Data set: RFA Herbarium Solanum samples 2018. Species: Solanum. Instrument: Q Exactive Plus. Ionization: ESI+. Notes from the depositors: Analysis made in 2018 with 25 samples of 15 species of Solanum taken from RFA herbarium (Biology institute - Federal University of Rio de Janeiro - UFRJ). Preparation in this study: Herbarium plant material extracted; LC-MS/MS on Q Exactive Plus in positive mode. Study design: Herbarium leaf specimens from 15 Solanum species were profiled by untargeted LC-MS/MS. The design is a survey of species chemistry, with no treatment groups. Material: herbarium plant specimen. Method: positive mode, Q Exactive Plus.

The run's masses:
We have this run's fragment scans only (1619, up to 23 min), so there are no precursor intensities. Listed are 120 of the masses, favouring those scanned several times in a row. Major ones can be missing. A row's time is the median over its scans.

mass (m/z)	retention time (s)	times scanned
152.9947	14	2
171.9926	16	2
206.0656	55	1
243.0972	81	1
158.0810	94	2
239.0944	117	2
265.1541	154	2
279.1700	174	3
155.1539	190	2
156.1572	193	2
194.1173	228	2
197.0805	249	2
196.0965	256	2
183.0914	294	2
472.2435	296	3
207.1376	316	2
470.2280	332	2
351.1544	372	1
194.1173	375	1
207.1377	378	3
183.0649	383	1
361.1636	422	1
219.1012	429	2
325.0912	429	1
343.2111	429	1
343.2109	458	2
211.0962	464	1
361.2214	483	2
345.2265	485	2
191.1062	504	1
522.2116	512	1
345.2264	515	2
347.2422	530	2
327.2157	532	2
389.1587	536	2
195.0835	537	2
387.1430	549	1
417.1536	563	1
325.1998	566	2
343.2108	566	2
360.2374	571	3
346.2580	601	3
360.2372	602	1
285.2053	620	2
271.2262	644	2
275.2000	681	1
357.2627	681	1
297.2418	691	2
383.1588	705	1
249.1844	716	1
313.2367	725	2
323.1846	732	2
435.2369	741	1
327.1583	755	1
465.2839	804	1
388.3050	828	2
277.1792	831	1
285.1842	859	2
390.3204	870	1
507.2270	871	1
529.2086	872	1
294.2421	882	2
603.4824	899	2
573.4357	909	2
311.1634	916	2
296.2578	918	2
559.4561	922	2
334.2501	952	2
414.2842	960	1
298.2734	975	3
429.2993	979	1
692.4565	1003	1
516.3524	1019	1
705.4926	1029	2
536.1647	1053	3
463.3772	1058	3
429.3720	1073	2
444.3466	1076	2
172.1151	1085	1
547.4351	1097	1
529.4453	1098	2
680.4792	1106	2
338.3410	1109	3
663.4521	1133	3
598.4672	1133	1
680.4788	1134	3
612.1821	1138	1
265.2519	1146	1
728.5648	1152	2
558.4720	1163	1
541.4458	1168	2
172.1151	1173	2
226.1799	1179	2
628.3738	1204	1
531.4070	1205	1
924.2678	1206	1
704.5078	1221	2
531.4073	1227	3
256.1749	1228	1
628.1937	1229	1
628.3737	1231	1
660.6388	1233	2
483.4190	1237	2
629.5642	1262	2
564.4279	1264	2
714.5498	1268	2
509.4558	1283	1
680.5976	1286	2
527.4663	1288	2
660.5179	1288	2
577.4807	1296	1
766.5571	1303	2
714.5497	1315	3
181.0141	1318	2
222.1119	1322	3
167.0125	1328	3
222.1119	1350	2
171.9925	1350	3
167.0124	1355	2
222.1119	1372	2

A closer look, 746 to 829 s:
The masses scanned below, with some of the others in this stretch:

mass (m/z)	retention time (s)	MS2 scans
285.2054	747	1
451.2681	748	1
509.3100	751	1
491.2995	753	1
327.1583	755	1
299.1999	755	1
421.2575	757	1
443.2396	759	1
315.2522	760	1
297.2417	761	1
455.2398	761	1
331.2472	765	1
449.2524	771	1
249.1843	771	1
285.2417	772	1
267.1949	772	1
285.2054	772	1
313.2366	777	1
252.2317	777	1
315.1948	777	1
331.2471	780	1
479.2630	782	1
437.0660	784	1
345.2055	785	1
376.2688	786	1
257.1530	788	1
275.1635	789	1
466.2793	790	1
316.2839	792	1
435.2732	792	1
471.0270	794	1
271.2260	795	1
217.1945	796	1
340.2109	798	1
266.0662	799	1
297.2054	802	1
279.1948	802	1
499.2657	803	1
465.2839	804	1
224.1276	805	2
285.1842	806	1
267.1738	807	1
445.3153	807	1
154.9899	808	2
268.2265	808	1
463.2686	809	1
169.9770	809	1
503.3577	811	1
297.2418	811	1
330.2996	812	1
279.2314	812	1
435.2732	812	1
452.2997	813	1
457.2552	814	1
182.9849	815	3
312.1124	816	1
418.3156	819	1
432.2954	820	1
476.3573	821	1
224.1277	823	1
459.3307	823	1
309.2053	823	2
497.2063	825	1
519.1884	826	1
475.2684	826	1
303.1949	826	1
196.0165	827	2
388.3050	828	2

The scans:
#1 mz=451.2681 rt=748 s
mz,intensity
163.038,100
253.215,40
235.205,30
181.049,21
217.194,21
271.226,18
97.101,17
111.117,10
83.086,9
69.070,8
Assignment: Likely formula C25H38O7 ([M+H]+, ion C25H39O7+). Estimated probability 0.99.
Peaks:
- 271.226: C16H31O3+
- 253.215: C16H29O2+
- 235.205: C16H27O+
- 217.194: C16H25+
- 181.049: C9H9O4+
- 163.038: C9H7O3+
- 111.117: C8H15+
- 97.101: C7H13+
- 83.086: C6H11+
- 69.070: C5H9+
Possible structures for C25H38O7 [M+H]+ (probability):
- 0.11 O=C(O)CCCCCCCCC(CCCCCCO)OC(=O)C=Cc1ccc(O)c(O)c1 (in silico)
- 0.89 none of these

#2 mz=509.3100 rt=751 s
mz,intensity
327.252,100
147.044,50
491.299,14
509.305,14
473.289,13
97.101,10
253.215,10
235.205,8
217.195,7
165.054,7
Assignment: Likely formula C28H44O8 ([M+H]+, ion C28H45O8+). Estimated probability 0.98.
Peaks:
- 509.305: C28H45O8+ precursor
- 491.299: C28H43O7+ (loss of H2O)
- 473.289: C28H41O6+ (loss of 2 H2O)
- 327.252: C19H35O4+
- 235.205: C16H27O+
- 217.195: C16H25+
- 165.054: C9H9O3+
- 147.044: C9H7O2+
- 97.101: C7H13+

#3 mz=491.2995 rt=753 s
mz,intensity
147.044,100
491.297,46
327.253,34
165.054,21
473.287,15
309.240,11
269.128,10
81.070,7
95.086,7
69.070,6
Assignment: Appears at about the same time as scan 2, and together they fit one molecule, C28H44O8, as [M+H]+ there and [M+H-H2O]+ here. So this ion is probably C28H43O7+.
Peaks:
- 491.297: C28H43O7+ precursor
- 327.253: C19H35O4+
- 165.054: C9H9O3+
- 147.044: C9H7O2+
- 95.086: C7H11+
- 81.070: C6H9+
- 69.070: C5H9+

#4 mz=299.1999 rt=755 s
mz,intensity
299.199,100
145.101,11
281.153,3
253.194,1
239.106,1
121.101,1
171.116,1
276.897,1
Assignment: Ion formula C20H27O2+; adduct and structure open. Estimated probability 1.00.
Peaks:
- 299.199: C20H27O2+ precursor
- 253.194: C19H25+ (loss of CH2O2)
- 171.116: C13H15+
- 145.101: C11H13+
- 121.101: C9H13+

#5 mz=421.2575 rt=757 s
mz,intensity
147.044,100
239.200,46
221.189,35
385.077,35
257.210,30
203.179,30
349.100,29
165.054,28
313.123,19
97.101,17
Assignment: Ion formula C24H37O6+; adduct and structure open. Estimated probability 0.98.
Peaks:
- 257.210: C15H29O3+
- 239.200: C15H27O2+
- 221.189: C15H25O+
- 203.179: C15H23+
- 165.054: C9H9O3+
- 147.044: C9H7O2+
- 97.101: C7H13+

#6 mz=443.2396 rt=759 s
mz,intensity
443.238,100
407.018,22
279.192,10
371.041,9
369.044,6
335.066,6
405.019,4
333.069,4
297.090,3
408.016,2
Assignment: Ion formula probably C24H36NaO6+.

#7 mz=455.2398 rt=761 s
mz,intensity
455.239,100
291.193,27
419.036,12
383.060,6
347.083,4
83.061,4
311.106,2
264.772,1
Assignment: Likely formula C25H36O6 ([M+Na]+, ion C25H36NaO6+). Estimated probability 0.70.
Peaks:
- 455.239: C25H36NaO6+ precursor
- 291.193: C16H28NaO3+

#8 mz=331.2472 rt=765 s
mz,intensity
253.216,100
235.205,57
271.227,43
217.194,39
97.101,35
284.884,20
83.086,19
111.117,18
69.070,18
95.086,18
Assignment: Likely formula C18H34O5 ([M+H]+, ion C18H35O5+). Estimated probability 0.98.
Peaks:
- 271.227: C16H31O3+ (loss of C2H4O2)
- 253.216: C16H29O2+ (loss of C2H6O3)
- 235.205: C16H27O+
- 217.194: C16H25+
- 111.117: C8H15+
- 97.101: C7H13+
- 95.086: C7H11+
- 83.086: C6H11+
- 69.070: C5H9+
Possible structures for C18H34O5 [M+H]+ (probability):
- 0.05 CC(=O)OC(CCCCCCO)CCCCCCCCC(=O)O (in silico)
- 0.05 CC(=O)OC(CCCCCCCO)CCCCCCCC(=O)O (in silico)
- 0.90 none of these

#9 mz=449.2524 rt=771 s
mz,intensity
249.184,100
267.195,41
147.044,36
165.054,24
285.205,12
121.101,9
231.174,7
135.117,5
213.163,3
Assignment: Likely formula C25H36O7 ([M+H]+, ion C25H37O7+). Estimated probability 0.86.
Peaks:
- 285.205: C16H29O4+
- 267.195: C16H27O3+
- 249.184: C16H25O2+
- 231.174: C16H23O+
- 165.054: C9H9O3+
- 147.044: C9H7O2+
- 135.117: C10H15+
- 121.101: C9H13+

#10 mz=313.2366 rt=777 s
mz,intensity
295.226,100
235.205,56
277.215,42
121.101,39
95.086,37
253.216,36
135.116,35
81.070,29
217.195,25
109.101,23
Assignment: Level 3: related to FA 18:2, with +O2 (+31.9898 Da). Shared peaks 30, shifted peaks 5. Ion C18H33O4+, neutral C18H32O4. Treat the relationship as a lead only.
Peaks:
- 295.226: C18H31O3+ (loss of H2O)
- 277.215: C18H29O2+ (loss of 2 H2O)
- 253.216: C16H29O2+ (loss of C2H4O2)
- 135.116: C10H15+
- 121.101: C9H13+
- 109.101: C8H13+
- 95.086: C7H11+
- 81.070: C6H9+

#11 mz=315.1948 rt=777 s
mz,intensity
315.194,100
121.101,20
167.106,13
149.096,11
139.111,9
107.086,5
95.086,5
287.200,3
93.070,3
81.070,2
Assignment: Ion formula C20H27O3+; adduct and structure open. Estimated probability 0.93.
Peaks:
- 315.194: C20H27O3+ precursor
- 287.200: C19H27O2+ (loss of CO)
- 167.106: C10H15O2+
- 149.096: C10H13O+
- 139.111: C9H15O+
- 121.101: C9H13+
- 107.086: C8H11+
- 95.086: C7H11+
- 93.070: C7H9+
- 81.070: C6H9+

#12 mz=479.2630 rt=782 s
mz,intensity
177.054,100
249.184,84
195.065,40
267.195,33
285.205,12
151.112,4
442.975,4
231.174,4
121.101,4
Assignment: Ion formula probably C26H39O8+. Estimated probability 0.75.
Peaks:
- 285.205: C16H29O4+
- 267.195: C16H27O3+
- 249.184: C16H25O2+
- 195.065: C10H11O4+
- 177.054: C10H9O3+
- 151.112: C10H15O+

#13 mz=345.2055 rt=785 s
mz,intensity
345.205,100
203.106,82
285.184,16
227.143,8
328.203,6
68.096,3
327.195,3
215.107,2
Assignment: Ion formula C21H29O4+; adduct and structure open. Estimated probability 1.00. Class: Prenol lipids.
Peaks:
- 345.205: C21H29O4+ precursor
- 285.184: C19H25O2+ (loss of C2H4O2)
- 227.143: C16H19O+
- 203.106: C13H15O2+

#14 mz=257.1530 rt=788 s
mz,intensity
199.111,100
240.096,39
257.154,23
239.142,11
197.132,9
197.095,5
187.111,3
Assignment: Ion formula C17H21O2+; adduct and structure open. Estimated probability 0.99.
Peaks:
- 257.154: C17H21O2+ precursor
- 239.142: C17H19O+ (loss of H2O)
- 199.111: C14H15O+ (loss of C3H6O)
- 197.132: C15H17+ (loss of C2H4O2)
- 197.095: C14H13O+ (loss of C3H8O)

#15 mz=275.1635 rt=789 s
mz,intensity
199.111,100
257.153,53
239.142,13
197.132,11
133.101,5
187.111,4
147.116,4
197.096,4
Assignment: Ion formula C17H23O3+; adduct and structure open. Estimated probability 1.00.
Peaks:
- 257.153: C17H21O2+ (loss of H2O)
- 239.142: C17H19O+ (loss of 2 H2O)
- 199.111: C14H15O+ (loss of C3H8O2)
- 197.132: C15H17+ (loss of C2H6O3)
- 133.101: C10H13+

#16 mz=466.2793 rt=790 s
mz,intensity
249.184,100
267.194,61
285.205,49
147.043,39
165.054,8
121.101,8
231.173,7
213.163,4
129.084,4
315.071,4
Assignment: Likely formula C25H36O7 ([M+NH4]+, ion C25H40NO7+). Estimated probability 0.84.
Peaks:
- 285.205: C16H29O4+
- 267.194: C16H27O3+
- 249.184: C16H25O2+
- 231.173: C16H23O+
- 165.054: C9H9O3+
- 147.043: C9H7O2+
- 121.101: C9H13+

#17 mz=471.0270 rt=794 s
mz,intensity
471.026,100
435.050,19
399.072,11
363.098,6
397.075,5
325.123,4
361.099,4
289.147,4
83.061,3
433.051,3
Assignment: Precursor loses HCl to 435.050. By mass alone: 83.061 C4H7N2+.

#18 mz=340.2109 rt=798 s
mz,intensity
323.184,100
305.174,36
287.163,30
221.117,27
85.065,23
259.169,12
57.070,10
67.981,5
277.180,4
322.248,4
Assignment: Likely formula C18H26O5 ([M+NH4]+, ion C18H30NO5+). Estimated probability 0.97.
Peaks:
- 323.184: C18H27O5+ (loss of NH3)
- 305.174: C18H25O4+ (loss of H2O + NH3)
- 287.163: C18H23O3+ (loss of 2 H2O + NH3)
- 277.180: C17H25O3+ (loss of CH5NO2)
- 259.169: C17H23O2+
- 221.117: C13H17O3+
- 85.065: C5H9O+
- 57.070: C4H9+

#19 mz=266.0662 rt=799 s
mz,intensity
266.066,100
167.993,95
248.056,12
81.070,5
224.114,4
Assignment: Tentatively 2-(1,3-benzothiazol-2-ylsulfanyl)cyclohexan-1-ol, OC1CCCCC1Sc1nc2ccccc2s1 (C13H15NOS2, [M+H]+). Estimated probability 0.68.
Peaks:
- 266.066: C13H16NOS2+ precursor
- 248.056: C13H14NS2+ (loss of H2O)
- 167.993: C7H6NS2+ (loss of C6H10O)
- 81.070: C6H9+
Possible structures for C13H15NOS2 [M+H]+ (probability):
- 0.68 2-(1,3-benzothiazol-2-ylsulfanyl)cyclohexan-1-ol, OC1CCCCC1Sc1nc2ccccc2s1
- 0.32 none of these

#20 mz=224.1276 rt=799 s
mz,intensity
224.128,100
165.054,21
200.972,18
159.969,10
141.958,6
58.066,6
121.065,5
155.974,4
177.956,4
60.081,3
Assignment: Ion formula probably C12H18NO3+.

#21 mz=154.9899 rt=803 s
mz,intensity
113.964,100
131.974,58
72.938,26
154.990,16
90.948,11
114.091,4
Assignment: Reads as inorganic or metal-containing ion. Estimated probability 0.80.

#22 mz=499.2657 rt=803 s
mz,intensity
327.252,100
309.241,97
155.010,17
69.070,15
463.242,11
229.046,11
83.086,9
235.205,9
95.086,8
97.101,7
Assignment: Tentatively the lipid LPG 16:1;O (C22H43O10P, [M+H]+). Estimated probability 0.51.
Peaks:
- 327.252: C19H35O4+
- 309.241: C19H33O3+
- 235.205: C16H27O+
- 229.046: C6H14O7P+
- 155.010: C3H8O5P+
- 97.101: C7H13+
- 95.086: C7H11+
- 83.086: C6H11+
- 69.070: C5H9+

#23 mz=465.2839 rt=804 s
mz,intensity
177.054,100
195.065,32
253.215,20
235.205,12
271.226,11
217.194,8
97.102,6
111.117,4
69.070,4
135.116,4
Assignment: Likely formula C26H40O7 ([M+H]+, ion C26H41O7+). Estimated probability 0.76.
Peaks:
- 271.226: C16H31O3+
- 253.215: C16H29O2+
- 235.205: C16H27O+
- 217.194: C16H25+
- 195.065: C10H11O4+
- 177.054: C10H9O3+
- 111.117: C8H15+
- 97.102: C7H13+
- 69.070: C5H9+

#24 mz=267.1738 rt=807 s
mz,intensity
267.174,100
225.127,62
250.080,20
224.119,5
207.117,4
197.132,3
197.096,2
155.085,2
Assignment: Ion formula C19H23O+; adduct and structure open. Estimated probability 1.00.
Peaks:
- 267.174: C19H23O+ precursor
- 225.127: C16H17O+ (loss of C3H6)
- 207.117: C16H15+ (loss of C3H8O)
- 197.132: C15H17+ (loss of C4H6O)

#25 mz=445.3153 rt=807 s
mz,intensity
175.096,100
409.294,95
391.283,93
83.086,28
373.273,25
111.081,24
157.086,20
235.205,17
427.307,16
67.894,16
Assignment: Likely formula C24H44O7 ([M+H]+, ion C24H45O7+). Estimated probability 0.84. Class: Fatty Acyls.
Peaks:
- 409.294: C24H41O5+ (loss of 2 H2O)
- 391.283: C24H39O4+ (loss of 3 H2O)
- 373.273: C24H37O3+
- 235.205: C16H27O+
- 175.096: C8H15O4+
- 157.086: C8H13O3+
- 111.081: C7H11O+
- 83.086: C6H11+

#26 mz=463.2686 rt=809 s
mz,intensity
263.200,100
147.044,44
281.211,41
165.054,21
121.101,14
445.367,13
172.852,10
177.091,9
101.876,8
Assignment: Candidate ion formulas, none certain: C26H39O7+, score 0.62. Top candidate: [M+H]+ of C26H38O7. Under C26H39O7+: assigned product ions: 281.211 C17H29O3+, 263.200 C17H27O2+, 177.091 C11H13O2+, 165.054 C9H9O3+, 147.044 C9H7O2+, 121.101 C9H13+.

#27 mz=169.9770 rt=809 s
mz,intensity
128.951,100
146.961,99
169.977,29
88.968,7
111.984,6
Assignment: Reads as inorganic or metal-containing ion. Estimated probability 0.80.

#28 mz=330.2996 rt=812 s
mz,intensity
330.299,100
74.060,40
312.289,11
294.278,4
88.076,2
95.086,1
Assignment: Ion formula C19H40NO3+; adduct and structure open. Estimated probability 1.00.
Peaks:
- 330.299: C19H40NO3+ precursor
- 312.289: C19H38NO2+ (loss of H2O)
- 74.060: C3H8NO+

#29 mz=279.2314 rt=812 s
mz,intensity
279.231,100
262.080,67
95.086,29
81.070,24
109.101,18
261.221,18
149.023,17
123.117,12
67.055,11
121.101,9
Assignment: Ion formula C18H31O2+; adduct and structure open. Estimated probability 1.00.
Peaks:
- 279.231: C18H31O2+ precursor
- 261.221: C18H29O+ (loss of H2O)
- 123.117: C9H15+
- 121.101: C9H13+
- 109.101: C8H13+
- 95.086: C7H11+
- 81.070: C6H9+
- 67.055: C5H7+

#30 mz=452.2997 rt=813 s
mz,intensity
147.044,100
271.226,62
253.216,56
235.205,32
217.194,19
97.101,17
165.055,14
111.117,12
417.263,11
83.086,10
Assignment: Ion formula C25H42NO6+; adduct and structure open. Estimated probability 1.00.
Peaks:
- 417.263: C25H37O5+ (loss of H2O + NH3)
- 271.226: C16H31O3+
- 253.216: C16H29O2+
- 235.205: C16H27O+
- 217.194: C16H25+
- 165.055: C9H9O3+
- 147.044: C9H7O2+
- 111.117: C8H15+
- 97.101: C7H13+
- 83.086: C6H11+

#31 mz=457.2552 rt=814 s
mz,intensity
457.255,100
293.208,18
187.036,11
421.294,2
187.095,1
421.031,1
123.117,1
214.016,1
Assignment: Likely formula C25H38O6 ([M+Na]+, ion C25H38NaO6+). Estimated probability 0.97.
Peaks:
- 457.255: C25H38NaO6+ precursor
- 293.208: C16H30NaO3+
- 187.036: C9H8NaO3+

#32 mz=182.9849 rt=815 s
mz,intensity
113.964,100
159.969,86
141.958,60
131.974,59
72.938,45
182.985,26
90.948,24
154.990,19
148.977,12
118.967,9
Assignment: Reads as inorganic or metal-containing ion. Estimated probability 0.80.

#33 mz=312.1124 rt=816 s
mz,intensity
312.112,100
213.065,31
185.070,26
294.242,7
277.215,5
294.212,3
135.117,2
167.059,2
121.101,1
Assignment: By mass alone: 135.117 C10H15+.

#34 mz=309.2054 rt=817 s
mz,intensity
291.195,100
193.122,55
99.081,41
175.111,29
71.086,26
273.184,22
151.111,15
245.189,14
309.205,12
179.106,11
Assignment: Tentatively the lipid FA 18:4;O2 (C18H28O4, [M+H]+). Estimated probability 0.67.
Peaks:
- 309.205: C18H29O4+ precursor
- 291.195: C18H27O3+ (loss of H2O)
- 273.184: C18H25O2+ (loss of 2 H2O)
- 245.189: C17H25O+ (loss of CH2O2 + H2O)
- 193.122: C12H17O2+
- 179.106: C11H15O2+
- 175.111: C12H15O+
- 151.111: C10H15O+
- 99.081: C6H11O+
- 71.086: C5H11+

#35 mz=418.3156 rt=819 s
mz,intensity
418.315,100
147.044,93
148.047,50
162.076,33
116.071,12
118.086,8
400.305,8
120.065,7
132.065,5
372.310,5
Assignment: Likely formula C22H43NO6 ([M+H]+, ion C22H44NO6+). Estimated probability 0.71.
Peaks:
- 418.315: C22H44NO6+ precursor
- 400.305: C22H42NO5+ (loss of H2O)
- 372.310: C21H42NO4+ (loss of CH2O2)
- 162.076: C6H12NO4+
- 147.044: C9H7O2+
- 132.065: C5H10NO3+
- 120.065: C4H10NO3+
- 118.086: C5H12NO2+
- 116.071: C5H10NO2+

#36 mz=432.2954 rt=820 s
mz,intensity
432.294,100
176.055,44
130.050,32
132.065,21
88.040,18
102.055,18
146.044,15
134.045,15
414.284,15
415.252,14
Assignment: Ion formula probably C22H42NO7+. Estimated probability 0.62.
Peaks:
- 432.294: C22H42NO7+ precursor
- 414.284: C22H40NO6+ (loss of H2O)
- 176.055: C6H10NO5+
- 146.044: C5H8NO4+
- 134.045: C4H8NO4+
- 132.065: C5H10NO3+
- 130.050: C5H8NO3+
- 102.055: C4H8NO2+
- 88.040: C3H6NO2+

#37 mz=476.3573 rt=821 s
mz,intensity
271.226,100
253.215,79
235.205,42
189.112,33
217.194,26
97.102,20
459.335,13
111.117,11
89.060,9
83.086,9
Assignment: Ion formula probably C25H50NO7+. Estimated probability 0.53.
Peaks:
- 271.226: C16H31O3+
- 253.215: C16H29O2+
- 235.205: C16H27O+
- 217.194: C16H25+
- 189.112: C9H17O4+
- 111.117: C8H15+
- 97.102: C7H13+
- 83.086: C6H11+

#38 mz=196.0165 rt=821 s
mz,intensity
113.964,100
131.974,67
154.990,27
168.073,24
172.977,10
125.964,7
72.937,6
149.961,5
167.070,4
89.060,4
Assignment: Reads as inorganic or metal-containing ion. Estimated probability 0.80.

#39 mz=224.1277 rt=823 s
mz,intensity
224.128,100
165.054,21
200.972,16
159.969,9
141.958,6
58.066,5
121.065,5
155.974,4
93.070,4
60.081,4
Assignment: Ion formula probably C12H18NO3+.

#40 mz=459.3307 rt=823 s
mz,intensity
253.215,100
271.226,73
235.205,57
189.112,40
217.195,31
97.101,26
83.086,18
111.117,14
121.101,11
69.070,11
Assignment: Candidate ion formulas, none certain: C25H47O7+, score 0.88. Top candidate: [M+H]+ of C25H46O7. Under C25H47O7+: assigned product ions: 271.226 C16H31O3+, 253.215 C16H29O2+, 235.205 C16H27O+, 217.195 C16H25+, 189.112 C9H17O4+, 121.101 C9H13+, 111.117 C8H15+, 97.101 C7H13+, 83.086 C6H11+, 69.070 C5H9+.

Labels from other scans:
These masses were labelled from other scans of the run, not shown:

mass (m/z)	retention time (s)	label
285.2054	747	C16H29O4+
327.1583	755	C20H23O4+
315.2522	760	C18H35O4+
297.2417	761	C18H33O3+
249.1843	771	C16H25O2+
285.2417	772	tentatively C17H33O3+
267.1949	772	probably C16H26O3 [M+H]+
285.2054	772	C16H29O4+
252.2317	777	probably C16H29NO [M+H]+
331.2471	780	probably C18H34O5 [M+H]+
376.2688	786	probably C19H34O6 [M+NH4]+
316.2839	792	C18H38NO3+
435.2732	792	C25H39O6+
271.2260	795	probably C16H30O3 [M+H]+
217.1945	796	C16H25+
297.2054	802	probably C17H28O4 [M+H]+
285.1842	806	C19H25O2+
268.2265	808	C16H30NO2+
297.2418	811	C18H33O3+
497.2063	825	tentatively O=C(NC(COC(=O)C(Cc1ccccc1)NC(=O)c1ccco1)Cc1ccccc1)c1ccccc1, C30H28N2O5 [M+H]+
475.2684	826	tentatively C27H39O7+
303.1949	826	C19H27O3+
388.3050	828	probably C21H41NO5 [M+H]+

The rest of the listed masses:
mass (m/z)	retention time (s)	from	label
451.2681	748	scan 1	probably C25H38O7 [M+H]+
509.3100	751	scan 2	probably C28H44O8 [M+H]+
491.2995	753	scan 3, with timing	probably [M+H-H2O]+ of the molecule that gives 509.3100 (C28H44O8)
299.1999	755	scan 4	C20H27O2+
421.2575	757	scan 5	C24H37O6+
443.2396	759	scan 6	tentatively C24H36NaO6+
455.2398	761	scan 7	probably C25H36O6 [M+Na]+
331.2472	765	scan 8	probably C18H34O5 [M+H]+
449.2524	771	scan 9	probably C25H36O7 [M+H]+
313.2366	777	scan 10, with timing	probably [M+H-H2O]+ of the molecule that gives 331.2471 (C18H34O5)
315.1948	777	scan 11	C20H27O3+
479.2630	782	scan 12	tentatively C26H39O8+
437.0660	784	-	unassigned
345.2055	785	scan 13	C21H29O4+
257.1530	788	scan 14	C17H21O2+
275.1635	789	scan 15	C17H23O3+
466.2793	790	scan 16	probably C25H36O7 [M+NH4]+
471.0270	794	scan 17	unassigned
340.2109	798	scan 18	probably C18H26O5 [M+NH4]+
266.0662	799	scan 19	tentatively 2-(1,3-benzothiazol-2-ylsulfanyl)cyclohexan-1-ol, C13H15NOS2 [M+H]+, usually a lab contaminant
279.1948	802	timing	probably [M+H-H2O]+ of the molecule that gives 297.2054 (C17H28O4)
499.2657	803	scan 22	tentatively LPG 16:1;O, C22H43O10P [M+H]+
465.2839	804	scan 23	probably C26H40O7 [M+H]+
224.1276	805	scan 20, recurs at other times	tentatively C12H18NO3+ (perhaps background, or a peak's tail)
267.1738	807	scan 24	C19H23O+
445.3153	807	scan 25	probably C24H44O7 [M+H]+
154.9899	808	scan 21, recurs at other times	probably an inorganic or metal-containing ion (perhaps background, or a peak's tail)
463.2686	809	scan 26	unassigned
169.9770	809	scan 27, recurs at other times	probably an inorganic or metal-containing ion (perhaps background, or a peak's tail)
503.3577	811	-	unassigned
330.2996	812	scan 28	C19H40NO3+
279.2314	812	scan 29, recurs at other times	C18H31O2+ (perhaps background, or a peak's tail)
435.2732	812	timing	probably [M+H]+ of the molecule that gives 457.2552 (C25H38O6)
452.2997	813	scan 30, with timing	probably [M+NH4]+ of the molecule that gives 457.2552 (C25H38O6)
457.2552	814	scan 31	probably C25H38O6 [M+Na]+
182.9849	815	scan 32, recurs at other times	probably an inorganic or metal-containing ion (perhaps background, or a peak's tail)
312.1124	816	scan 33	unassigned
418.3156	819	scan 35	probably C22H43NO6 [M+H]+
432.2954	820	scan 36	tentatively C22H42NO7+
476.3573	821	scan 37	tentatively C25H50NO7+
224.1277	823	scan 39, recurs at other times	tentatively C12H18NO3+ (perhaps background, or a peak's tail)
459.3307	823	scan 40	unassigned
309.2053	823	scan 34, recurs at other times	tentatively FA 18:4;O2, C18H28O4 [M+H]+ (perhaps background, or a peak's tail)
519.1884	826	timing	probably [M+Na]+ of the molecule that gives 497.2063 (C30H28N2O5)
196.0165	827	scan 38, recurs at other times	probably an inorganic or metal-containing ion (perhaps background, or a peak's tail)

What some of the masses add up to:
- At 751 s, 2 masses probably come from one molecule, C28H44O8: 509.3100 [M+H]+ and 491.2995 [M+H-H2O]+.
- At 780 s, 2 masses probably come from one molecule, C18H34O5: 331.2471 [M+H]+ and 313.2366 [M+H-H2O]+.
- At 802 s, 2 masses probably come from one molecule, C17H28O4: 297.2054 [M+H]+ and 279.1948 [M+H-H2O]+.
- At 814 s, 3 masses probably come from one molecule, C25H38O6: 457.2552 [M+Na]+, 435.2732 [M+H]+ and 452.2997 [M+NH4]+.
- At 825 s, 2 masses probably come from one molecule, tentatively O=C(NC(COC(=O)C(Cc1ccccc1)NC(=O)c1ccco1)Cc1ccccc1)c1ccccc1 (C30H28N2O5): 497.2063 [M+H]+ and 519.1884 [M+Na]+.